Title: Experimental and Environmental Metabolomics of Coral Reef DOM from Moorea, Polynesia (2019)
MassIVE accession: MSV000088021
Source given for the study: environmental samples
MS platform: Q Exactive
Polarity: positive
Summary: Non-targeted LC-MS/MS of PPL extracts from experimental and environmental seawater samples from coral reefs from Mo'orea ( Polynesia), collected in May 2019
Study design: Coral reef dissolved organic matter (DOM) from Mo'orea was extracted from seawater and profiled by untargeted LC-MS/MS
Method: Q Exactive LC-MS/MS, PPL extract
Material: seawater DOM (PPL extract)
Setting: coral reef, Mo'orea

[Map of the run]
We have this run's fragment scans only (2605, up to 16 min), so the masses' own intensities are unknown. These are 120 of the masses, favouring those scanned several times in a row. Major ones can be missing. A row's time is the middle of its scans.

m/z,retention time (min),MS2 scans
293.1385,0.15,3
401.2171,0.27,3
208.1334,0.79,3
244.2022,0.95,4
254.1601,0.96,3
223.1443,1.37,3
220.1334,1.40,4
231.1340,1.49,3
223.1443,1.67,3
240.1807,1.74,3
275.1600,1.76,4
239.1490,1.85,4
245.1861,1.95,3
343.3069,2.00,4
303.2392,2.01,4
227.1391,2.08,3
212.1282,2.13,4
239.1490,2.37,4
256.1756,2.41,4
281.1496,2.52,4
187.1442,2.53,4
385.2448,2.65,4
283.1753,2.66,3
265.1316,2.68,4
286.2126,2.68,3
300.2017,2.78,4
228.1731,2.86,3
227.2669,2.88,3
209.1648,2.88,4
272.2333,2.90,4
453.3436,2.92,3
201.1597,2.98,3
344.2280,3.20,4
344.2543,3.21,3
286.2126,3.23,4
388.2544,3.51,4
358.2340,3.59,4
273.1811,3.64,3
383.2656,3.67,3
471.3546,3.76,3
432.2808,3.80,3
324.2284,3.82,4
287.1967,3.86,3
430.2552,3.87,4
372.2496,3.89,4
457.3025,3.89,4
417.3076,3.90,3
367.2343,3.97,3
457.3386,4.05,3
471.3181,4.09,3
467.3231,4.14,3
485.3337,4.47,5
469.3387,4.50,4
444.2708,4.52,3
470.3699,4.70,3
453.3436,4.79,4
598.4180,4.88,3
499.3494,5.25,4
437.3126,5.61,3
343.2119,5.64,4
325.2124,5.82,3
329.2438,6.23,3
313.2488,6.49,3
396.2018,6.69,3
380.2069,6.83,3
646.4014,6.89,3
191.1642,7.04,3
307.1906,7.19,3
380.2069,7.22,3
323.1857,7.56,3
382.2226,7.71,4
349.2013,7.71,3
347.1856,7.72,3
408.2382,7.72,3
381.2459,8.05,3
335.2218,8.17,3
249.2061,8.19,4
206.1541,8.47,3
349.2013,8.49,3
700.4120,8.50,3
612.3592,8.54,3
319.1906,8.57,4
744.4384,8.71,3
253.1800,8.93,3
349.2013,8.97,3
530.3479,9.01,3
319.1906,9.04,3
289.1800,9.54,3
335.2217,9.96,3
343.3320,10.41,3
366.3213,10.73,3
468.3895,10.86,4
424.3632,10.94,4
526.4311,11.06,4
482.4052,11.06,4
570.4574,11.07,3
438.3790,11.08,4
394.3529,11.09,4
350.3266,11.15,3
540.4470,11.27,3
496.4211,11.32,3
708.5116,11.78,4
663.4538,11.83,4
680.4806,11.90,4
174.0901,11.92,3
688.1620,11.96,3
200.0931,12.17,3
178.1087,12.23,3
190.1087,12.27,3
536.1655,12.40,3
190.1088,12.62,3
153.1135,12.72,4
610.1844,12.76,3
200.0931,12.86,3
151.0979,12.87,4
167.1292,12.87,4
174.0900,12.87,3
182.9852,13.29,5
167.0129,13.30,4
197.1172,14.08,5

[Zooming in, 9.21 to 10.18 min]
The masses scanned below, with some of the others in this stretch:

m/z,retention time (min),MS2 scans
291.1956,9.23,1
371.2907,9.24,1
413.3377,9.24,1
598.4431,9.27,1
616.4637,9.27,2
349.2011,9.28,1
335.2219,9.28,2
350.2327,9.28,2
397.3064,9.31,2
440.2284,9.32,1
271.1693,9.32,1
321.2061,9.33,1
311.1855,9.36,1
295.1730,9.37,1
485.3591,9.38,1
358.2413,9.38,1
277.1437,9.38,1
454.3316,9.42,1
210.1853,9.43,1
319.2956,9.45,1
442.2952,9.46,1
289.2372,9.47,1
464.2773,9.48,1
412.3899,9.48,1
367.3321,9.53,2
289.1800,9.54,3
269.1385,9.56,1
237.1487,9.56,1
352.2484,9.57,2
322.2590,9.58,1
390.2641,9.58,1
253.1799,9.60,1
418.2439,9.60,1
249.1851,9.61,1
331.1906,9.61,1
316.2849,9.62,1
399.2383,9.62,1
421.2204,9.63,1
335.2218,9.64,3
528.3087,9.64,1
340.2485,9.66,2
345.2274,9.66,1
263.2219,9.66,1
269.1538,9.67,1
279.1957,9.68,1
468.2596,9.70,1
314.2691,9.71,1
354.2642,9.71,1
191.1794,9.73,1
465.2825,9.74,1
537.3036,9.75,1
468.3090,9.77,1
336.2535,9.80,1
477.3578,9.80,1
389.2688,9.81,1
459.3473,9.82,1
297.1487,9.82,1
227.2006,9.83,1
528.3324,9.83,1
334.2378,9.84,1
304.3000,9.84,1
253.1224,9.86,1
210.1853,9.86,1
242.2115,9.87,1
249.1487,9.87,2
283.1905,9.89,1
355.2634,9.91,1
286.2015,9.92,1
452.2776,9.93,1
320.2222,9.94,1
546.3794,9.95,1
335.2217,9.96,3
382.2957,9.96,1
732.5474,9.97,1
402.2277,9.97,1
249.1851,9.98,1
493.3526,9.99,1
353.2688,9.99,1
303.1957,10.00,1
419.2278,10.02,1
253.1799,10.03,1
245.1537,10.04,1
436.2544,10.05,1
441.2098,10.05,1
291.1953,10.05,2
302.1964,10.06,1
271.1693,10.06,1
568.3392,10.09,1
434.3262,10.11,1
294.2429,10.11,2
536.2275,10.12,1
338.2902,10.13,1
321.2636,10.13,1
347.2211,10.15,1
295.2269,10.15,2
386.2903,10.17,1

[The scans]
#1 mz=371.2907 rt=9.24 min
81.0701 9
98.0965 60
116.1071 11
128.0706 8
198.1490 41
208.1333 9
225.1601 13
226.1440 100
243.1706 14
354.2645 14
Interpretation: Ion formula C20H39N2O4+; adduct and structure open. (p = 0.96)

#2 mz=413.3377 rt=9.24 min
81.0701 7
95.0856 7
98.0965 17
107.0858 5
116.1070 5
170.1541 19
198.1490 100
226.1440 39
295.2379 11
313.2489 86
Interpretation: Peaks explained: 313.2489 C17H33N2O3+, 226.1440 C12H20NO3+, 198.1490 C11H20NO2+. Ion formula C23H45N2O4+; adduct and structure open. (p = 0.90)

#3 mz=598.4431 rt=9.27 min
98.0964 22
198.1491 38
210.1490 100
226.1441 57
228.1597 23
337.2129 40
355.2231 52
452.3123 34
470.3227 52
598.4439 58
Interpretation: Assigned ions: 470.3227 C24H44N3O6+, 355.2231 C18H31N2O5+, 226.1441 C12H20NO3+, 210.1490 C12H20NO2+. Ion formula probably C32H60N3O7+. (p = 0.72)

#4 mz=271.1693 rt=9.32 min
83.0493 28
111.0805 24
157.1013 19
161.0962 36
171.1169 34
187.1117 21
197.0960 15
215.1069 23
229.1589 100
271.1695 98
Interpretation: Ion formula C18H23O2+; adduct and structure open. (p = 1.00)

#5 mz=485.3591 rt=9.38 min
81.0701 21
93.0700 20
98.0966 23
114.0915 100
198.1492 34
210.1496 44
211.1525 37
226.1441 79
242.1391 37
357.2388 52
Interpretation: By mass alone: 114.0915 C6H12NO+, 98.0966 C6H12N+, 93.0700 C7H9+, 81.0701 C6H9+. Formula candidates: C26H49N2O6+ 0.50. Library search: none.

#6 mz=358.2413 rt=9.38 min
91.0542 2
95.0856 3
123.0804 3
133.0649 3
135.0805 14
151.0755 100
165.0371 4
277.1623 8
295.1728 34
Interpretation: C19H36NO3S+ fits the precursor's mass; [M+H]+ of C19H35NO3S. Structure not assigned.

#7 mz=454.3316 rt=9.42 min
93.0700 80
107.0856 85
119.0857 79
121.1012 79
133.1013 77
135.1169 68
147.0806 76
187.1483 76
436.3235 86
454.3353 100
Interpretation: By mass alone: 133.1013 C10H13+, 121.1012 C9H13+, 119.0857 C9H11+, 107.0856 C8H11+, 93.0700 C7H9+. No confident formula. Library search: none.

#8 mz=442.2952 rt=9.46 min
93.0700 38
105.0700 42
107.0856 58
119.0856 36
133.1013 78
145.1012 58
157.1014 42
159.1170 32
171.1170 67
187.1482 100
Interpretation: Fragments: 171.1170 C13H15+, 157.1014 C12H13+, 145.1012 C11H13+, 133.1013 C10H13+, 107.0856 C8H11+, 105.0700 C8H9+. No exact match. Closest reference: Iloprost, CC#CCC(C)C(O)C=CC1C(O)CC2CC(=CCCCC(=O)O)CC21 ([M+H-H2O]+ 343.2268), shifted by +99.0684 (+C5H9NO). That gives C27H40NO4+. The scaffold is a hypothesis.

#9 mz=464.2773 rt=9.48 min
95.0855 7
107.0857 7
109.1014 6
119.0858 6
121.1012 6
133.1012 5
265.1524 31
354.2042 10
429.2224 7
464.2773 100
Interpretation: Ion formula C27H39NNaO4+; adduct and structure open. This ion alone may not settle the call. (p = 0.93)

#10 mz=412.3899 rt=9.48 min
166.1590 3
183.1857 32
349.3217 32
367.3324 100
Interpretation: Mass differences fit C2H7N to 367.3324. Ion formula probably C24H50N3O2+. (p = 0.60)

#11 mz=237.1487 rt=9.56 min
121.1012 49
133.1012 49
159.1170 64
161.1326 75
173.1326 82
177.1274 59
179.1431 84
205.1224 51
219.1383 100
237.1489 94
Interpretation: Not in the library, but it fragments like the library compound (CC1=C(CCC(C)CC(=O)O)C2(C)CCCC(C)(C)C2C(=O)C1) offset by -84.0939 = -C6H12. Ion C14H21O3+, neutral C14H20O3. The formula is firmer than the structure.

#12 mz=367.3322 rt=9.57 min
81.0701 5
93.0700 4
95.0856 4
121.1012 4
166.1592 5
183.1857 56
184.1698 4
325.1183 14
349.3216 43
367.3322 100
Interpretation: Ion formula probably C22H43N2O2+. (p = 0.90)

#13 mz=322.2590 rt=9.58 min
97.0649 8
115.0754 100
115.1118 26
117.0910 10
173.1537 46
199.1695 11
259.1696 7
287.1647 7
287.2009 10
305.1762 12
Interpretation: Fragments: 173.1537 C10H21O2+, 115.0754 C6H11O2+. Likely formula C16H32O5 ([M+NH4]+, ion C16H36NO5+). (p = 0.90)

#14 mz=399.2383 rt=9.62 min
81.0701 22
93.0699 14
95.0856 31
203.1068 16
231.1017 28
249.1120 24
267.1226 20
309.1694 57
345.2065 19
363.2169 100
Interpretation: Mass differences fit 2 H2O to 363.2169, 3 H2O to 345.2065. Ion formula probably C21H35O7+. This ion alone may not settle the call. (p = 0.67)

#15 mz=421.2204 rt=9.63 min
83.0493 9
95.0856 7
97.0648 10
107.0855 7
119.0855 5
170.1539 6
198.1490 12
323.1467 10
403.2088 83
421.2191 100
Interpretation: Mass differences fit H2O to 403.2088. Ion formula probably C21H34NaO7+. (p = 0.70)

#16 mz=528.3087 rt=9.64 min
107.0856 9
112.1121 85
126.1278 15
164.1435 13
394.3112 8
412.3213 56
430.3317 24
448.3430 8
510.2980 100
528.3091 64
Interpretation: Mass differences fit H2O to 510.2980, H3PO4 to 430.3317. Ion formula probably C27H47NO7P+. (p = 0.88)

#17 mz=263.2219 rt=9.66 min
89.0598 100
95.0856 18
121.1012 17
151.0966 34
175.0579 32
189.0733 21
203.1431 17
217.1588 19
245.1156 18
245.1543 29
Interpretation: Likely formula C14H30O4 ([M+H]+, ion C14H31O4+). (p = 0.92).
Possible structures for C14H30O4 [M+H]+ (probability): 2-[2-(2-octoxyethoxy)ethoxy]ethanol, CCCCCCCCOCCOCCOCCO 0.18 | something else 0.82

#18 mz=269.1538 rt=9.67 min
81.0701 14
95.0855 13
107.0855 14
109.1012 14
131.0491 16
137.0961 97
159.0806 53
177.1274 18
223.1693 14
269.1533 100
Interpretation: Assigned product ions: 177.1274 C12H17O+, 159.0806 C11H11O+, 137.0961 C9H13O+, 131.0491 C9H7O+. Ion formula probably C18H21O2+. (p = 0.82)

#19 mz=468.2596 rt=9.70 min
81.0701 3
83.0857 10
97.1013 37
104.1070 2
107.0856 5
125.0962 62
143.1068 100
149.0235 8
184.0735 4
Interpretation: Ion formula probably C24H38NO8+. (p = 0.63)

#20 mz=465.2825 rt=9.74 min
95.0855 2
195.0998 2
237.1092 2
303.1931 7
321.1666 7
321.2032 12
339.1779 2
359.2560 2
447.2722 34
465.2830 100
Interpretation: Likely formula C24H42O7 ([M+Na]+, ion C24H42NaO7+). (p = 0.98)

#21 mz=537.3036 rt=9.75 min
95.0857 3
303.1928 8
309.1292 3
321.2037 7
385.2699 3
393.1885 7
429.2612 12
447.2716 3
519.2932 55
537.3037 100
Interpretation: Likely formula C27H46O9 ([M+Na]+, ion C27H46NaO9+). (p = 0.99)

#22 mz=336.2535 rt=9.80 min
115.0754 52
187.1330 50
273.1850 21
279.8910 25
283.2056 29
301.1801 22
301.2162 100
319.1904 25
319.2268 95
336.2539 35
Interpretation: Ion formula C20H34NO3+; adduct and structure open. (p = 1.00)

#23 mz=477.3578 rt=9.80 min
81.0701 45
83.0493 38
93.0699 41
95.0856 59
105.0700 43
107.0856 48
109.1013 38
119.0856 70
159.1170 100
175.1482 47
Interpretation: Assigned ions: 159.1170 C12H15+, 119.0856 C9H11+, 95.0856 C7H11+. Likely formula C29H48O5 ([M+H]+, ion C29H49O5+). (p = 0.87)

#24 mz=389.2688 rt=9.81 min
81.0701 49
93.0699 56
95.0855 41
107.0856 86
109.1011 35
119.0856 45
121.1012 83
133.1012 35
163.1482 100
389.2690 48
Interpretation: Peaks explained: 163.1482 C12H19+, 121.1012 C9H13+, 107.0856 C8H11+, 93.0699 C7H9+. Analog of Bufalin (CC12CCC(O)CC1CCC1C2CCC2(C)C(c3ccc(=O)oc3)CCC12O); mass difference +2.0157, +H2. Formula C24H36O4, [M+H]+. Probably two more hydrogens (a reduced form); the site is not known. The formula is firmer than the structure.

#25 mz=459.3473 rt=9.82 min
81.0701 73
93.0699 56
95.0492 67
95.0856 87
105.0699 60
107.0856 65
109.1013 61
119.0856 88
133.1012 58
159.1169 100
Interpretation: Appears at about the same time as scan 23, and the two masses fit one molecule, C29H48O5, as [M+H]+ there and [M+H-H2O]+ here. So this ion is probably C29H47O4+.

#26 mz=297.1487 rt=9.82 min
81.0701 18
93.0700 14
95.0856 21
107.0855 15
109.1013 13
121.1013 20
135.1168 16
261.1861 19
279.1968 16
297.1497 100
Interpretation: Fragment formulas: 135.1168 C10H15+, 121.1013 C9H13+, 95.0856 C7H11+, 81.0701 C6H9+. Ion formula C19H21O3+; adduct and structure open. (p = 0.96)

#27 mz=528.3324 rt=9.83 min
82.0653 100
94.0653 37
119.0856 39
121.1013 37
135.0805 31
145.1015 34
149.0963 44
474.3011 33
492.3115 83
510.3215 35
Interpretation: Assigned ions: 492.3115 C31H42NO4+, 149.0963 C10H13O+, 82.0653 C5H8N+. Ion formula C31H46NO6+; adduct and structure open. (p = 0.99)

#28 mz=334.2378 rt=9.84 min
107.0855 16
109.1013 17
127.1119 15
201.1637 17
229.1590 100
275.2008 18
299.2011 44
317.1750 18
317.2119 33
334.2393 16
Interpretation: Ion formula C20H32NO3+; adduct and structure open. (p = 0.99)

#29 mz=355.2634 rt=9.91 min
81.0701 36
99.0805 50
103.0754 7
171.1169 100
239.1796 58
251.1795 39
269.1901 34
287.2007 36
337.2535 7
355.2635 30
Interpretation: Peaks explained: 287.2007 C19H27O2+, 251.1795 C19H23+, 239.1796 C18H23+, 171.1169 C13H15+, 99.0805 C6H11O+, 81.0701 C6H9+. Ion formula C24H35O2+; adduct and structure open. (p = 1.00)

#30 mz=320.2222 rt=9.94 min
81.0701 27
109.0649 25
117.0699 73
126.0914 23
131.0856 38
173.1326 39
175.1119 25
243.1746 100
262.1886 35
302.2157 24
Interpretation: Assigned ions: 243.1746 C17H23O+, 117.0699 C9H9+. Ion formula C19H30NO3+; adduct and structure open. (p = 1.00)

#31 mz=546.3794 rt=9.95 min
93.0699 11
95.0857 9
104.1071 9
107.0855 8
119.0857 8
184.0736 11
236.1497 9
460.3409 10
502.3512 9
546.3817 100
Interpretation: Fragments: 95.0857 C7H11+, 93.0699 C7H9+. Lipid: LDGTS 22:6 (C32H51NO6, [M+H]+).

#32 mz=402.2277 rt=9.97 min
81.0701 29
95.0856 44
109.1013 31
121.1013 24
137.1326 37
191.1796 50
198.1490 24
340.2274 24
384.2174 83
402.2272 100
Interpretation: Fragment formulas: 384.2174 C23H30NO4+, 191.1796 C14H23+, 95.0856 C7H11+. Ion formula C23H32NO5+; adduct and structure open. (p = 1.00)

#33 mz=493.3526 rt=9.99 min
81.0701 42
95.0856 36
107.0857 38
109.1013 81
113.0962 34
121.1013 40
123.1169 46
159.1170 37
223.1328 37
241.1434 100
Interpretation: Ion formula C29H49O6+; adduct and structure open. (p = 1.00)

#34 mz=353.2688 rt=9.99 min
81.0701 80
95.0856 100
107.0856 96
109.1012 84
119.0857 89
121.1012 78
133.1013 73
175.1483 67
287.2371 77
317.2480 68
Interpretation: Likely formula C21H36O4 ([M+H]+, ion C21H37O4+). (p = 0.84)

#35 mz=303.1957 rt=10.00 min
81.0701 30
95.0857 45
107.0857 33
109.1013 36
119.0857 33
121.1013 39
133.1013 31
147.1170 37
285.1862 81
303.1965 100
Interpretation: Mass differences fit H2O to 285.1862. Fragments: 121.1013 C9H13+, 95.0857 C7H11+. Ion formula C19H27O3+; adduct and structure open. (p = 1.00)

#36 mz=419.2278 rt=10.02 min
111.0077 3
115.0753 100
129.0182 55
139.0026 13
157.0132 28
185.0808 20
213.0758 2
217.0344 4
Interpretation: [M+H]+ of C20H34O9; a weak lead is CCCCOC(=O)COC(=O)CC(O)(CC(=O)OCCCC)C(=O)OCCCC or something close to it. (p = 0.51)

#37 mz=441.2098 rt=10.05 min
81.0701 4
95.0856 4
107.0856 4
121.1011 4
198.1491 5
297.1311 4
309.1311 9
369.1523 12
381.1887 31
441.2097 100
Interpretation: Appears at about the same time as scan 36, and together they fit one molecule, C20H34O9, as [M+H]+ there and [M+Na]+ here. So this ion is probably C20H34NaO9+.

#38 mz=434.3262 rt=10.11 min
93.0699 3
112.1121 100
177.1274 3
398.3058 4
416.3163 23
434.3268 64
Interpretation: Assigned ions: 416.3163 C26H42NO3+, 398.3058 C26H40NO2+, 112.1121 C7H14N+. Ion formula C26H44NO4+; adduct and structure open. (p = 1.00)

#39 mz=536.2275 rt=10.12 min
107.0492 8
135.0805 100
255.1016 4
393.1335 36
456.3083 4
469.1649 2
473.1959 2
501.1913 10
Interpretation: Assigned product ions: 393.1335 C23H21O6+, 135.0805 C9H11O+. Likely formula C30H30O8 ([M+NH4]+, ion C30H34NO8+). (p = 0.97)

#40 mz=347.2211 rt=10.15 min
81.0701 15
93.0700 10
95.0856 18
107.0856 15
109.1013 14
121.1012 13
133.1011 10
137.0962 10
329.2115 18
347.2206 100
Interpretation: Peaks explained: 329.2115 C21H29O3+, 121.1012 C9H13+, 109.1013 C8H13+, 107.0856 C8H11+, 95.0856 C7H11+, 81.0701 C6H9+. Ion formula C21H31O4+; adduct and structure open. (p = 0.97)

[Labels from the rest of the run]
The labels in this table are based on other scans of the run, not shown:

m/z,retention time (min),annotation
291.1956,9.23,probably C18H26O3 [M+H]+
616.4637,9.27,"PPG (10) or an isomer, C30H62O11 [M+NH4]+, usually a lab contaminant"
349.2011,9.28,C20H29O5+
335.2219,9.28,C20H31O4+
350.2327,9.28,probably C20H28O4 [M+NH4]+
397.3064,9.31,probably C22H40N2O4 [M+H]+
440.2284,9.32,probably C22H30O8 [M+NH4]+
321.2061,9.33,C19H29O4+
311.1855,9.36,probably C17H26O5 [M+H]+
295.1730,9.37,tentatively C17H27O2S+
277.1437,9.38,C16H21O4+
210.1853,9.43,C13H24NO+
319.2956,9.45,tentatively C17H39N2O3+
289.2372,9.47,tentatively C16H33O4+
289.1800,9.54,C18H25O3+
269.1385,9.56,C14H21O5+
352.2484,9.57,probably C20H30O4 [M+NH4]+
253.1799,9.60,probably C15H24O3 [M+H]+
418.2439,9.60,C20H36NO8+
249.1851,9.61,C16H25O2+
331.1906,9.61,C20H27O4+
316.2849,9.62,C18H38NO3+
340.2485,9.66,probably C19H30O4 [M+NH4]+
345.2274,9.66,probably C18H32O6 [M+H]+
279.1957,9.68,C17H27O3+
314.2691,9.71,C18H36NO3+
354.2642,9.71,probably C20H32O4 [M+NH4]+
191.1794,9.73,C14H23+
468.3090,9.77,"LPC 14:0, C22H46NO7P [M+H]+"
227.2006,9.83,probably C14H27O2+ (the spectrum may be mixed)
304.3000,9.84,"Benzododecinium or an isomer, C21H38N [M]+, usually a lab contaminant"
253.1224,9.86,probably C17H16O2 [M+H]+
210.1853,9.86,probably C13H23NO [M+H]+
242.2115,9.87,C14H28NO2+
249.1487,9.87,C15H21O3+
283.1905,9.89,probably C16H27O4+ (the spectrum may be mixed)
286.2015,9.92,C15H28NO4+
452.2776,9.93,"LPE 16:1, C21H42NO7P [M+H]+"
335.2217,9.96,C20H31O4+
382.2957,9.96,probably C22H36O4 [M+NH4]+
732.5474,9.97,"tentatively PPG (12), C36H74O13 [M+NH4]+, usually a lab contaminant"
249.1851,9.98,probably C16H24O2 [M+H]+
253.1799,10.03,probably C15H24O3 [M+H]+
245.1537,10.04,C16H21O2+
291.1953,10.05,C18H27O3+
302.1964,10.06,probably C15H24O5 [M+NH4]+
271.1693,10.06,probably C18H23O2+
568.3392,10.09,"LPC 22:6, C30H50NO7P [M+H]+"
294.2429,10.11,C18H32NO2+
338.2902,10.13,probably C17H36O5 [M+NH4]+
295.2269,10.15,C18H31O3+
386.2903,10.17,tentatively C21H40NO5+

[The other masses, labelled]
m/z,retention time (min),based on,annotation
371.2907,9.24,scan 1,C20H39N2O4+
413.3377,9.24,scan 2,C23H45N2O4+
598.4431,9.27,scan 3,tentatively C32H60N3O7+
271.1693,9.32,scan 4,C18H23O2+
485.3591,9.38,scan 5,not assigned
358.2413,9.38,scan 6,probably C19H35NO3S [M+H]+
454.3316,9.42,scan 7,not assigned
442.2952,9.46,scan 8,C27H40NO4+
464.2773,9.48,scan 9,probably C27H39NNaO4+
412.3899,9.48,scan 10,tentatively C24H50N3O2+
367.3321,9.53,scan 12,tentatively C22H43N2O2+
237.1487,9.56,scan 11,C14H21O3+
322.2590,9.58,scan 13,probably C16H32O5 [M+NH4]+
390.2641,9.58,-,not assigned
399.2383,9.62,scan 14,tentatively C21H35O7+
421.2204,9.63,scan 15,tentatively C21H34NaO7+
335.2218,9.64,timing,probably [M+H]+ of the molecule that gives 352.2484 (C20H30O4)
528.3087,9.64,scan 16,tentatively C27H47NO7P+
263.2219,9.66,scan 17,probably C14H30O4 [M+H]+
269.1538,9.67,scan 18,tentatively C18H21O2+
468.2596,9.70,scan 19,tentatively C24H38NO8+
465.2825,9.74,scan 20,probably C24H42O7 [M+Na]+
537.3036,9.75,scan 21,probably C27H46O9 [M+Na]+
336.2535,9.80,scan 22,C20H34NO3+
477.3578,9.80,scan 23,probably C29H48O5 [M+H]+
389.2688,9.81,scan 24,probably C24H36O4 [M+H]+
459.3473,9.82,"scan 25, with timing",probably [M+H-H2O]+ of the molecule that gives 477.3578 (C29H48O5)
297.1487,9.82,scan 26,C19H21O3+
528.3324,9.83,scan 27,C31H46NO6+
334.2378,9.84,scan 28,C20H32NO3+
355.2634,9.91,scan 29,C24H35O2+
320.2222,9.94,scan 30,C19H30NO3+
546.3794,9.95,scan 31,"LDGTS 22:6, C32H51NO6 [M+H]+"
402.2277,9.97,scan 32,C23H32NO5+
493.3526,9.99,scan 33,C29H49O6+
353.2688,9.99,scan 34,probably C21H36O4 [M+H]+
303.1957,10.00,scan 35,C19H27O3+
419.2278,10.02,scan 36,"tentatively CCCCOC(=O)COC(=O)CC(O)(CC(=O)OCCCC)C(=O)OCCCC or an isomer, C20H34O9 [M+H]+, usually a lab contaminant"
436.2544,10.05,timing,"probably [M+NH4]+ of the molecule that gives 419.2278 (C20H34O9), usually a lab contaminant"
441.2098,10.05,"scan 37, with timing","probably [M+Na]+ of the molecule that gives 419.2278 (C20H34O9), usually a lab contaminant"
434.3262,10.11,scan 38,C26H44NO4+
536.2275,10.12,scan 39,probably C30H30O8 [M+NH4]+
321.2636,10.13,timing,probably [M+H]+ of the molecule that gives 338.2902 (C17H36O5)
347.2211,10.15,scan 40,C21H31O4+

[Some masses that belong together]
- At 9.57 min, 2 masses probably come from one molecule, C20H30O4: 352.2484 [M+NH4]+ and 335.2218 [M+H]+.
- At 9.80 min, 2 masses probably come from one molecule, C29H48O5: 477.3578 [M+H]+ and 459.3473 [M+H-H2O]+.
- At 10.02 min, 3 masses probably come from one molecule, tentatively CCCCOC(=O)COC(=O)CC(O)(CC(=O)OCCCC)C(=O)OCCCC or an isomer (C20H34O9), usually a lab contaminant: 419.2278 [M+H]+, 441.2098 [M+Na]+ and 436.2544 [M+NH4]+.
- At 10.13 min, 2 masses probably come from one molecule, C17H36O5: 338.2902 [M+NH4]+ and 321.2636 [M+H]+.